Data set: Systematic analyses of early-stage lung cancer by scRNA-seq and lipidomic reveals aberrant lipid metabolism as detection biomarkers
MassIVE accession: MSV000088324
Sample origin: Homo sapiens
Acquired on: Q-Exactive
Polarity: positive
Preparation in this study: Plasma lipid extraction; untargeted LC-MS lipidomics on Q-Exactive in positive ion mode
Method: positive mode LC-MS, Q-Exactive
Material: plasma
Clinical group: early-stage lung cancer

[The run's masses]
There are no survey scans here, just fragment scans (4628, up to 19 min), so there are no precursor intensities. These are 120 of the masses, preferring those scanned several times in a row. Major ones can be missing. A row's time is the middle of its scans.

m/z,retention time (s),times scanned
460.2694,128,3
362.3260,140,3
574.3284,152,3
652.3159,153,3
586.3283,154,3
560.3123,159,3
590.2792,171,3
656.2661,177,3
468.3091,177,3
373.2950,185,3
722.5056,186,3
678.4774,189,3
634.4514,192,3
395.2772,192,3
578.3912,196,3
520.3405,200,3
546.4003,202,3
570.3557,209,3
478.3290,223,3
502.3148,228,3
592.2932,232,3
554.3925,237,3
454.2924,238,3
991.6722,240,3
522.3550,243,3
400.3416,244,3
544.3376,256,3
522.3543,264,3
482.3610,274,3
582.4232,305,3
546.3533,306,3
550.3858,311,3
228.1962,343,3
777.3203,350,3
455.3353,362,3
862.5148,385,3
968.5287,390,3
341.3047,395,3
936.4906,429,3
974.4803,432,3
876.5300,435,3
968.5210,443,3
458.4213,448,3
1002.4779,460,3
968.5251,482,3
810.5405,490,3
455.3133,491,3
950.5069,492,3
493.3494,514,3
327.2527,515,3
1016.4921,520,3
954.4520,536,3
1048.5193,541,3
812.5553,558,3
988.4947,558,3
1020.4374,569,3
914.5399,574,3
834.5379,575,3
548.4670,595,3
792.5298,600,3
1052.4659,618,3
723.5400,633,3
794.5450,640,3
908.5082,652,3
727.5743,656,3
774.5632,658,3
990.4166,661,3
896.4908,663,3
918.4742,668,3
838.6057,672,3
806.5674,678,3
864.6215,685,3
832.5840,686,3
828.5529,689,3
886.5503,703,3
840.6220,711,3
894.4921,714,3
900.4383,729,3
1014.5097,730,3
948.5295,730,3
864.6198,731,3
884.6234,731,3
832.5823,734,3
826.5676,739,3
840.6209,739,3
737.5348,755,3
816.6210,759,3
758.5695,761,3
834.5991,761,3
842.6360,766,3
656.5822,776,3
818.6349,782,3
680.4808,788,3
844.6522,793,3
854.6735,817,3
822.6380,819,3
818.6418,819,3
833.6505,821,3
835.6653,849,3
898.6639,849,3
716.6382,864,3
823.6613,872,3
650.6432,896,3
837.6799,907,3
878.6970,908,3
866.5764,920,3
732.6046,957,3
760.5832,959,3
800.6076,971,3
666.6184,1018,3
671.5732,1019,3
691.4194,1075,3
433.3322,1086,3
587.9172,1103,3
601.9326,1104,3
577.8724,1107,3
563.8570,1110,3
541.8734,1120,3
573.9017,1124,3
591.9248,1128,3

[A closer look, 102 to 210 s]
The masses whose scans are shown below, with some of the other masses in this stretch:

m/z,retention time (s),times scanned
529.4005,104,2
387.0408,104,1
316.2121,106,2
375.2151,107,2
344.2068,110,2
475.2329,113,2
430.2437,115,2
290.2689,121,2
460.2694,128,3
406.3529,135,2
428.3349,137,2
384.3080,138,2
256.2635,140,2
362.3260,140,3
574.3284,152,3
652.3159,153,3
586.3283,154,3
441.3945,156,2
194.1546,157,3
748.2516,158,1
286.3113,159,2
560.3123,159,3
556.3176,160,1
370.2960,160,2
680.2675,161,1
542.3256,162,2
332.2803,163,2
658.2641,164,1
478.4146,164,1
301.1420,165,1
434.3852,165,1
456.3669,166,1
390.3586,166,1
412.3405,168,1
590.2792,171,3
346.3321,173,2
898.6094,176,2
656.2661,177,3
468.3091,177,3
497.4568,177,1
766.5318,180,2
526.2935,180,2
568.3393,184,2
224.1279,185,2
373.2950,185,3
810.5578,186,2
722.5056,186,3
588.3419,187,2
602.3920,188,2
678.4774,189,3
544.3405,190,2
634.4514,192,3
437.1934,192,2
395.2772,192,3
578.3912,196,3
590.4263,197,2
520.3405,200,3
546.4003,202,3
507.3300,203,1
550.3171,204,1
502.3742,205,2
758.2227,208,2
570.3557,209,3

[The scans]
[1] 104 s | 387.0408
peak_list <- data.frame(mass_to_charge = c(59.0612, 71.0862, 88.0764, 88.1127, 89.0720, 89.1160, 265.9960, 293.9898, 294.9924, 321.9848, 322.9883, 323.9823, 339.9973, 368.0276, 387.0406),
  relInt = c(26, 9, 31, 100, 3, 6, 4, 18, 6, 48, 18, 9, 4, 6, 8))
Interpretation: Small ions: 88.1127 C5H14N+, 88.0764 C4H10NO+, 71.0862 C5H11+, 59.0612 C2H7N2+.

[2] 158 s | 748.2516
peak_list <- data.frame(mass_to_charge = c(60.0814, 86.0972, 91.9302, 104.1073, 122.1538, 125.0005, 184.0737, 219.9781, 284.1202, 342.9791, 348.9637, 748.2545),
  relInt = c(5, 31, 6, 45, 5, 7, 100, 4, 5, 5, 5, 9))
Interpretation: Small ions: 104.1073 C5H14NO+, 86.0972 C5H12N+. Possible markers: 104.1073 (choline).

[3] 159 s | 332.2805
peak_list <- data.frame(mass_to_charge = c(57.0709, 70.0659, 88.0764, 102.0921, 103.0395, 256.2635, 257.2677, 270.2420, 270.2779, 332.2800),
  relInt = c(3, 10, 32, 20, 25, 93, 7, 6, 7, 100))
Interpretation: Tentative composition C18H38NO4+.
Assigned peaks:
  332.2800 = C18H38NO4+ (precursor)
  270.2420 = C16H32NO2+ (loss of C2H6O2)
  256.2635 = C16H34NO+ (loss of C2H4O3)
  103.0395 = C4H7O3+
  102.0921 = C5H12NO+
  88.0764 = C4H10NO+
  70.0659 = C4H8N+

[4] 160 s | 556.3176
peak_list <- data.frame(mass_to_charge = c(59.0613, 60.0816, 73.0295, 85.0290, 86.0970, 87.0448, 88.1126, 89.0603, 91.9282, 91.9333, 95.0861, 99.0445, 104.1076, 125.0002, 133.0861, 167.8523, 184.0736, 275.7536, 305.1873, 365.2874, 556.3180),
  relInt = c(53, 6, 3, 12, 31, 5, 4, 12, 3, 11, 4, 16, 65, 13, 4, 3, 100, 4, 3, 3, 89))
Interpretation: Small ions: 104.1076 C5H14NO+, 89.0603 C4H9O2+, 87.0448 C4H7O2+, 86.0970 C5H12N+, 85.0290 C4H5O2+, 60.0816 C3H10N+, 59.0613 C2H7N2+. Possible markers: 104.1076 (choline).

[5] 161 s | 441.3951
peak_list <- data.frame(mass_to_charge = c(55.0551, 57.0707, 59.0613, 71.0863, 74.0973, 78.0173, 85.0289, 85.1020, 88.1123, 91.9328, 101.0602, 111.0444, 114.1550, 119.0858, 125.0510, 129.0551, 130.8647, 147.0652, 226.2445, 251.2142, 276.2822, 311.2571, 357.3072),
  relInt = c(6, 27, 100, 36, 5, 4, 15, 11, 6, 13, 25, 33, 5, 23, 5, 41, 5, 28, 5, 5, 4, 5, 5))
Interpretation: Likely formula C27H52O4 ([M+H]+, ion C27H53O4+).
Assigned peaks:
  311.2571 = C19H35O3+
  147.0652 = C6H11O4+
  129.0551 = C6H9O3+
  119.0858 = C9H11+
  111.0444 = C6H7O2+
  101.0602 = C5H9O2+
  85.1020 = C6H13+
  85.0289 = C4H5O2+
  71.0863 = C5H11+
  57.0707 = C4H9+
  55.0551 = C4H7+
Ranked candidates for C27H52O4 [M+H]+:
  CCCCCCCCCCCCCOC(=O)CCCCC(=O)OCCCCCCCC (in silico) 0.14
  something else 0.86

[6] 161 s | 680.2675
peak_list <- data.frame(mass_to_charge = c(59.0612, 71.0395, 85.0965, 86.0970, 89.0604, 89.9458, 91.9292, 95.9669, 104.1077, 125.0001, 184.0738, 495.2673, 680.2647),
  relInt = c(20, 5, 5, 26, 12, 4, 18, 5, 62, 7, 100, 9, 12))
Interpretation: Small ions: 104.1077 C5H14NO+, 89.0604 C4H9O2+, 86.0970 C5H12N+, 59.0612 C2H7N2+. Possible markers: 104.1077 (choline).

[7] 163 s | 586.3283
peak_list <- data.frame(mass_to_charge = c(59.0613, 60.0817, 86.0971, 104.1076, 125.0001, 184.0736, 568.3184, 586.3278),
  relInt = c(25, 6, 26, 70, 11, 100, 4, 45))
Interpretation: Small ions: 104.1076 C5H14NO+, 86.0971 C5H12N+, 60.0817 C3H10N+, 59.0613 C2H7N2+. Possible markers: 104.1076 (choline).

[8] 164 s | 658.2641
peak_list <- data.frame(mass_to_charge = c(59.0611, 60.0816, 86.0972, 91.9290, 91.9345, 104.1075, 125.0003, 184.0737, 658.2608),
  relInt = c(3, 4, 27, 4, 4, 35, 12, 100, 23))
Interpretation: Small ions: 104.1075 C5H14NO+, 86.0972 C5H12N+. Possible markers: 104.1075 (choline).

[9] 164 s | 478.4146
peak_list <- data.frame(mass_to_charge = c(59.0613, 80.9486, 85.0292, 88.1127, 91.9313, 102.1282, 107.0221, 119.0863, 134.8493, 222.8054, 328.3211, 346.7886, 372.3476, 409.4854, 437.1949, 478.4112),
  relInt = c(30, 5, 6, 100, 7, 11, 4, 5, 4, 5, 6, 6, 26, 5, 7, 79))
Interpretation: Small ions: 102.1282 C6H16N+, 88.1127 C5H14N+, 85.0292 C4H5O2+, 59.0613 C2H7N2+.

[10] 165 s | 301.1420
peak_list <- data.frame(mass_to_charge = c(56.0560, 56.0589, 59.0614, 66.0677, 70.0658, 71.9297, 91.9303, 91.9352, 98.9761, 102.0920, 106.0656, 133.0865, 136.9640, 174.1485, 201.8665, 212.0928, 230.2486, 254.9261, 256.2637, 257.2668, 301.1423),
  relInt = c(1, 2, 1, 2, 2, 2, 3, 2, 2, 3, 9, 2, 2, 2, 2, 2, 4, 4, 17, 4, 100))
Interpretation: Small ions: 106.0656 C7H8N+, 70.0658 C4H8N+, 59.0614 C2H7N2+.

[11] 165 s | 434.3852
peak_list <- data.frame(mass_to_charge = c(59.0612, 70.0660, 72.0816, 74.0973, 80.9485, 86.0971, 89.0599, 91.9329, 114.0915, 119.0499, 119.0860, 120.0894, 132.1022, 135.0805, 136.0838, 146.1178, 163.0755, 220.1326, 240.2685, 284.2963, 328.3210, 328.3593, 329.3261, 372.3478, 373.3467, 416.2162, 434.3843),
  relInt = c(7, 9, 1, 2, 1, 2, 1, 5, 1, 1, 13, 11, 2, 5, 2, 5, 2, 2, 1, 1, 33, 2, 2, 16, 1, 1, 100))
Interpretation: Tentative composition C24H52NO5+.
Assigned peaks:
  434.3843 = C24H52NO5+ (precursor)
  372.3478 = C22H46NO3+ (loss of C2H6O2)
  328.3593 = C21H46NO+
  328.3210 = C20H42NO2+
  146.1178 = C7H16NO2+
  135.0805 = C9H11O+
  132.1022 = C6H14NO2+
  119.0860 = C9H11+
  86.0971 = C5H12N+
  74.0973 = C4H12N+
  72.0816 = C4H10N+
  70.0660 = C4H8N+
Ranked candidates for C24H51NO5 [M+H]+:
  CCCCCCCCCCCCCCN(CCOCCO)CCOCCOCCO (in silico) 0.22
  something else 0.78

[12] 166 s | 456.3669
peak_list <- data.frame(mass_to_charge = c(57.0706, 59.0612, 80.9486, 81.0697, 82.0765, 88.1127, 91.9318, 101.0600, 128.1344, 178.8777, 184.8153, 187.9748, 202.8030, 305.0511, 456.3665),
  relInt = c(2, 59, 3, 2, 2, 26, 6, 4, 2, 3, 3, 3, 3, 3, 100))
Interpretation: Small ions: 88.1127 C5H14N+, 59.0612 C2H7N2+.

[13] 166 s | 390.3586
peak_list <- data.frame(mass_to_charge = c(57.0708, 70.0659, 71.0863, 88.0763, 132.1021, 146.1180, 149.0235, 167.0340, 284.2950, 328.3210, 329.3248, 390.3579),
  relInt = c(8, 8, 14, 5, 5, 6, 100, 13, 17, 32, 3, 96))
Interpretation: The ion is C22H48NO4+.

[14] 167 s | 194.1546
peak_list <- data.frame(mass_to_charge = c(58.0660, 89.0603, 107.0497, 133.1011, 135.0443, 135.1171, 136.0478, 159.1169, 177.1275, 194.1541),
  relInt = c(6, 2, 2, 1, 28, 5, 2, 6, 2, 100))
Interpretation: Likely formula C12H19NO ([M+H]+, ion C12H20NO+).

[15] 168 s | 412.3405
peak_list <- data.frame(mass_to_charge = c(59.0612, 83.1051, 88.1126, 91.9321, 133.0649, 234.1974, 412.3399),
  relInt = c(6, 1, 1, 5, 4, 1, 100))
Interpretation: The ion is C22H47NNaO4+. This ion alone may not settle the call.

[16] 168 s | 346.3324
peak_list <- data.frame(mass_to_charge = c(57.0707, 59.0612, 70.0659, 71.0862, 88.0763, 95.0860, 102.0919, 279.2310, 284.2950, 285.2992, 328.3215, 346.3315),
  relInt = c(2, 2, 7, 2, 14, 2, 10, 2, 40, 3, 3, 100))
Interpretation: Tentatively 2-[2-(2-hydroxyethoxy)ethyl-tetradecylamino]ethanol, CCCCCCCCCCCCCCN(CCO)CCOCCO or a related isomer (C20H43NO3, [M+H]+).
Assigned peaks:
  346.3315 = C20H44NO3+ (precursor)
  328.3215 = C20H42NO2+ (loss of H2O)
  284.2950 = C18H38NO+ (loss of C2H6O2)
  102.0919 = C5H12NO+
  95.0860 = C7H11+
  88.0763 = C4H10NO+
  71.0862 = C5H11+
  70.0659 = C4H8N+
  57.0707 = C4H9+

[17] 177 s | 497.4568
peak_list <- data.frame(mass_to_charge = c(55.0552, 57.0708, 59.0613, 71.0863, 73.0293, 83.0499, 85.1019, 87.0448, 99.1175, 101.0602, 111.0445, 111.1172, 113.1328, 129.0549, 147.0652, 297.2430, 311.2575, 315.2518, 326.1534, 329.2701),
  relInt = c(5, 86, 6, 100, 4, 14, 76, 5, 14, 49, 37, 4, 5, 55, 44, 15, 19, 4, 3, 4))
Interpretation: The ion is C31H61O4+.
Assigned peaks:
  311.2575 = C19H35O3+
  297.2430 = C18H33O3+
  147.0652 = C6H11O4+
  129.0549 = C6H9O3+
  113.1328 = C8H17+
  111.0445 = C6H7O2+
  101.0602 = C5H9O2+
  99.1175 = C7H15+
  87.0448 = C4H7O2+
  85.1019 = C6H13+
  83.0499 = C5H7O+
  71.0863 = C5H11+
  57.0708 = C4H9+
  55.0552 = C4H7+

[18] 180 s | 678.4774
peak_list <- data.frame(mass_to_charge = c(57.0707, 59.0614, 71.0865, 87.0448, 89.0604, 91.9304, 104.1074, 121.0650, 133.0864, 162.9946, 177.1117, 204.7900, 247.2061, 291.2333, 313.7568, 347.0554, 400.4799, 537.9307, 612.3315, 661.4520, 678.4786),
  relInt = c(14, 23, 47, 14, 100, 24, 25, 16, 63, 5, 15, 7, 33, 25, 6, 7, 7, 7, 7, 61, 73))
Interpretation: The ion is C35H68NO11+. Class: Phenol ethers.
Assigned peaks:
  678.4786 = C35H68NO11+ (precursor)
  661.4520 = C35H65O11+ (loss of NH3)
  291.2333 = C19H31O2+
  247.2061 = C17H27O+
  177.1117 = C8H17O4+
  133.0864 = C6H13O3+
  121.0650 = C8H9O+
  89.0604 = C4H9O2+
  87.0448 = C4H7O2+
  71.0865 = C5H11+
  57.0707 = C4H9+

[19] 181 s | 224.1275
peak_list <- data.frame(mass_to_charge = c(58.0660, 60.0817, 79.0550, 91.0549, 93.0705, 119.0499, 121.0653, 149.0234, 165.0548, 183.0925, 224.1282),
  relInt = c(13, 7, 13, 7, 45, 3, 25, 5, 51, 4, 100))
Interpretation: The ion is C12H18NO3+.
Assigned peaks:
  224.1282 = C12H18NO3+ (precursor)
  165.0548 = C9H9O3+ (loss of C3H9N)
  121.0653 = C8H9O+
  119.0499 = C8H7O+
  93.0705 = C7H9+
  91.0549 = C7H7+
  79.0550 = C6H7+
  60.0817 = C3H10N+
  58.0660 = C3H8N+
Ranked candidates for C12H18NO3 [M]+:
  tyrosine betaine, C[N+](C)(C)C(Cc1ccc(O)cc1)C(=O)O 0.10
  C[N+](C)(C)CC(OC(=O)O)c1ccccc1 (in silico) 0.05
  something else 0.85

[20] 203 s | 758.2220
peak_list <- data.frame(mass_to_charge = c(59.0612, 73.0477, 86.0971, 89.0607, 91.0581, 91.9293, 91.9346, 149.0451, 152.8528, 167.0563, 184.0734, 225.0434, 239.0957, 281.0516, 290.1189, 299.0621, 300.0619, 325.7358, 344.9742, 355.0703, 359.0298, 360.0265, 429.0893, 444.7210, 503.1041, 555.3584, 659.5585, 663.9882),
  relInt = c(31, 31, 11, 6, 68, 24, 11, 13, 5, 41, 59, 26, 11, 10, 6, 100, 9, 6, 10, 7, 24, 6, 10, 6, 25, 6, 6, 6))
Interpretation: Small ions: 89.0607 C4H9O2+, 86.0971 C5H12N+, 59.0612 C2H7N2+.

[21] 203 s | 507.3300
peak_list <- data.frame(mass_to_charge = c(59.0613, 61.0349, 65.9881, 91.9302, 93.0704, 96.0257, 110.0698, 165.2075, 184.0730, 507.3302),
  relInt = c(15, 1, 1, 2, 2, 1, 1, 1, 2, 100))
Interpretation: The ion is C27H48NaO7+. This ion alone may not settle the call.

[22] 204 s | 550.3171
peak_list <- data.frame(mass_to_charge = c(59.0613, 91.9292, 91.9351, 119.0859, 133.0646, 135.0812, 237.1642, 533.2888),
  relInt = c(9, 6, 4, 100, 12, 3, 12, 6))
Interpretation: Small ions: 119.0859 C9H11+, 59.0613 C2H7N2+.

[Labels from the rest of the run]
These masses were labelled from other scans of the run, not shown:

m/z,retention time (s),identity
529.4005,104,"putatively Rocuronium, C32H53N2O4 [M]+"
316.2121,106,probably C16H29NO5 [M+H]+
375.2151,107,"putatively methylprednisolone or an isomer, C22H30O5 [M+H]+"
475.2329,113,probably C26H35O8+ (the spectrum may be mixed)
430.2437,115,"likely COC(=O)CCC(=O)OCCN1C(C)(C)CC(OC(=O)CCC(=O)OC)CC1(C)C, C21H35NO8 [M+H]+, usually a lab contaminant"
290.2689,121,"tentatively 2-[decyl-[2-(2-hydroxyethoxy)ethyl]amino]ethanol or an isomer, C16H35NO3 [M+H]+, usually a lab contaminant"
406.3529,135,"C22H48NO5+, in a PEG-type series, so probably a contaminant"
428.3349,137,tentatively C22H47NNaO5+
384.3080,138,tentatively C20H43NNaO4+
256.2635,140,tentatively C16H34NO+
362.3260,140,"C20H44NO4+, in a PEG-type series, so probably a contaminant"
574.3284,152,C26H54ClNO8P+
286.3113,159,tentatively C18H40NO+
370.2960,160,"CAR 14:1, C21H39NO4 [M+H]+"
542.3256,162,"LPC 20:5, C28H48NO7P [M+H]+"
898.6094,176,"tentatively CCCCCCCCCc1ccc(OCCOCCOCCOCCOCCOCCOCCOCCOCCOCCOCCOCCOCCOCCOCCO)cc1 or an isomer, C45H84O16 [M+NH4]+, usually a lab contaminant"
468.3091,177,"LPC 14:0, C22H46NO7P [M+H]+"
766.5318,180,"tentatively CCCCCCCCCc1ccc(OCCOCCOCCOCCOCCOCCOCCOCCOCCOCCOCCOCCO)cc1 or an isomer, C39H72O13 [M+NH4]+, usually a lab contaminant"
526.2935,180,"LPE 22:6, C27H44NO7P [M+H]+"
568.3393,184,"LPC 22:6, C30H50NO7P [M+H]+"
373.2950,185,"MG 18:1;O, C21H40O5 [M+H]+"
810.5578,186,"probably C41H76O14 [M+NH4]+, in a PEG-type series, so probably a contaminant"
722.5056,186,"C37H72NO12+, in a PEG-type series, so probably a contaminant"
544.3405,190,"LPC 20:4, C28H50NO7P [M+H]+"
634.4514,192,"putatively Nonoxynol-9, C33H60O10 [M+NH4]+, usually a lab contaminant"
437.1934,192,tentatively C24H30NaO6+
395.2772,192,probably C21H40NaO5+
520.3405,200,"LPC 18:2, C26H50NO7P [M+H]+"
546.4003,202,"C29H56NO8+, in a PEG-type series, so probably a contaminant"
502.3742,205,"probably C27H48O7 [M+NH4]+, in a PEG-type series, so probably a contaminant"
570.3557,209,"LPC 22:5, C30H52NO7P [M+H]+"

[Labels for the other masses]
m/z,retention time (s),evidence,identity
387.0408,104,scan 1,unassigned
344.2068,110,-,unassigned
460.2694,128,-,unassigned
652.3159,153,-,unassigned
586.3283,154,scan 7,unassigned
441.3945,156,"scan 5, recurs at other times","probably C27H52O4 [M+H]+ (perhaps background, or a peak's tail)"
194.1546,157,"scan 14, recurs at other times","probably C12H19NO [M+H]+ (perhaps background, or a peak's tail)"
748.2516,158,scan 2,unassigned
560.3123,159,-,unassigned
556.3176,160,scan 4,unassigned
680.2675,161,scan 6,unassigned
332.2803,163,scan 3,tentatively C18H38NO4+
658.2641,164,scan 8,unassigned
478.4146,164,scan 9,unassigned
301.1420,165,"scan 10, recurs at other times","unassigned (perhaps background, or a peak's tail)"
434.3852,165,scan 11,tentatively C24H52NO5+
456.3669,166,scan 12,unassigned
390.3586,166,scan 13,probably C22H48NO4+
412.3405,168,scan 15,probably C22H47NNaO4+
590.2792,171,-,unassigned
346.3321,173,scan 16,"tentatively 2-[2-(2-hydroxyethoxy)ethyl-tetradecylamino]ethanol or an isomer, C20H43NO3 [M+H]+, usually a lab contaminant"
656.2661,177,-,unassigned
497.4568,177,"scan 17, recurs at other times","C31H61O4+ (perhaps background, or a peak's tail)"
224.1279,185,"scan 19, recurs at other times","C12H18NO3+ (perhaps background, or a peak's tail)"
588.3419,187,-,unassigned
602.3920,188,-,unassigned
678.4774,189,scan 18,"C35H68NO11+, in a PEG-type series, so probably a contaminant"
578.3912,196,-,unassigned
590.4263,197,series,"likely an ethoxylated polymer, one of a series 44.026 Da apart in neutral mass"
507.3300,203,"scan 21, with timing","probably [M+Na]+ of the molecule that gives 502.3742 (C27H48O7), in a PEG-type series, so probably a contaminant"
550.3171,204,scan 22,unassigned
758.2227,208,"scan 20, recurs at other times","unassigned (perhaps background, or a peak's tail)"

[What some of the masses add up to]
- At 205 s, 2 masses probably come from one molecule, C27H48O7, in a PEG-type series, so probably a contaminant: 502.3742 [M+NH4]+ and 507.3300 [M+Na]+.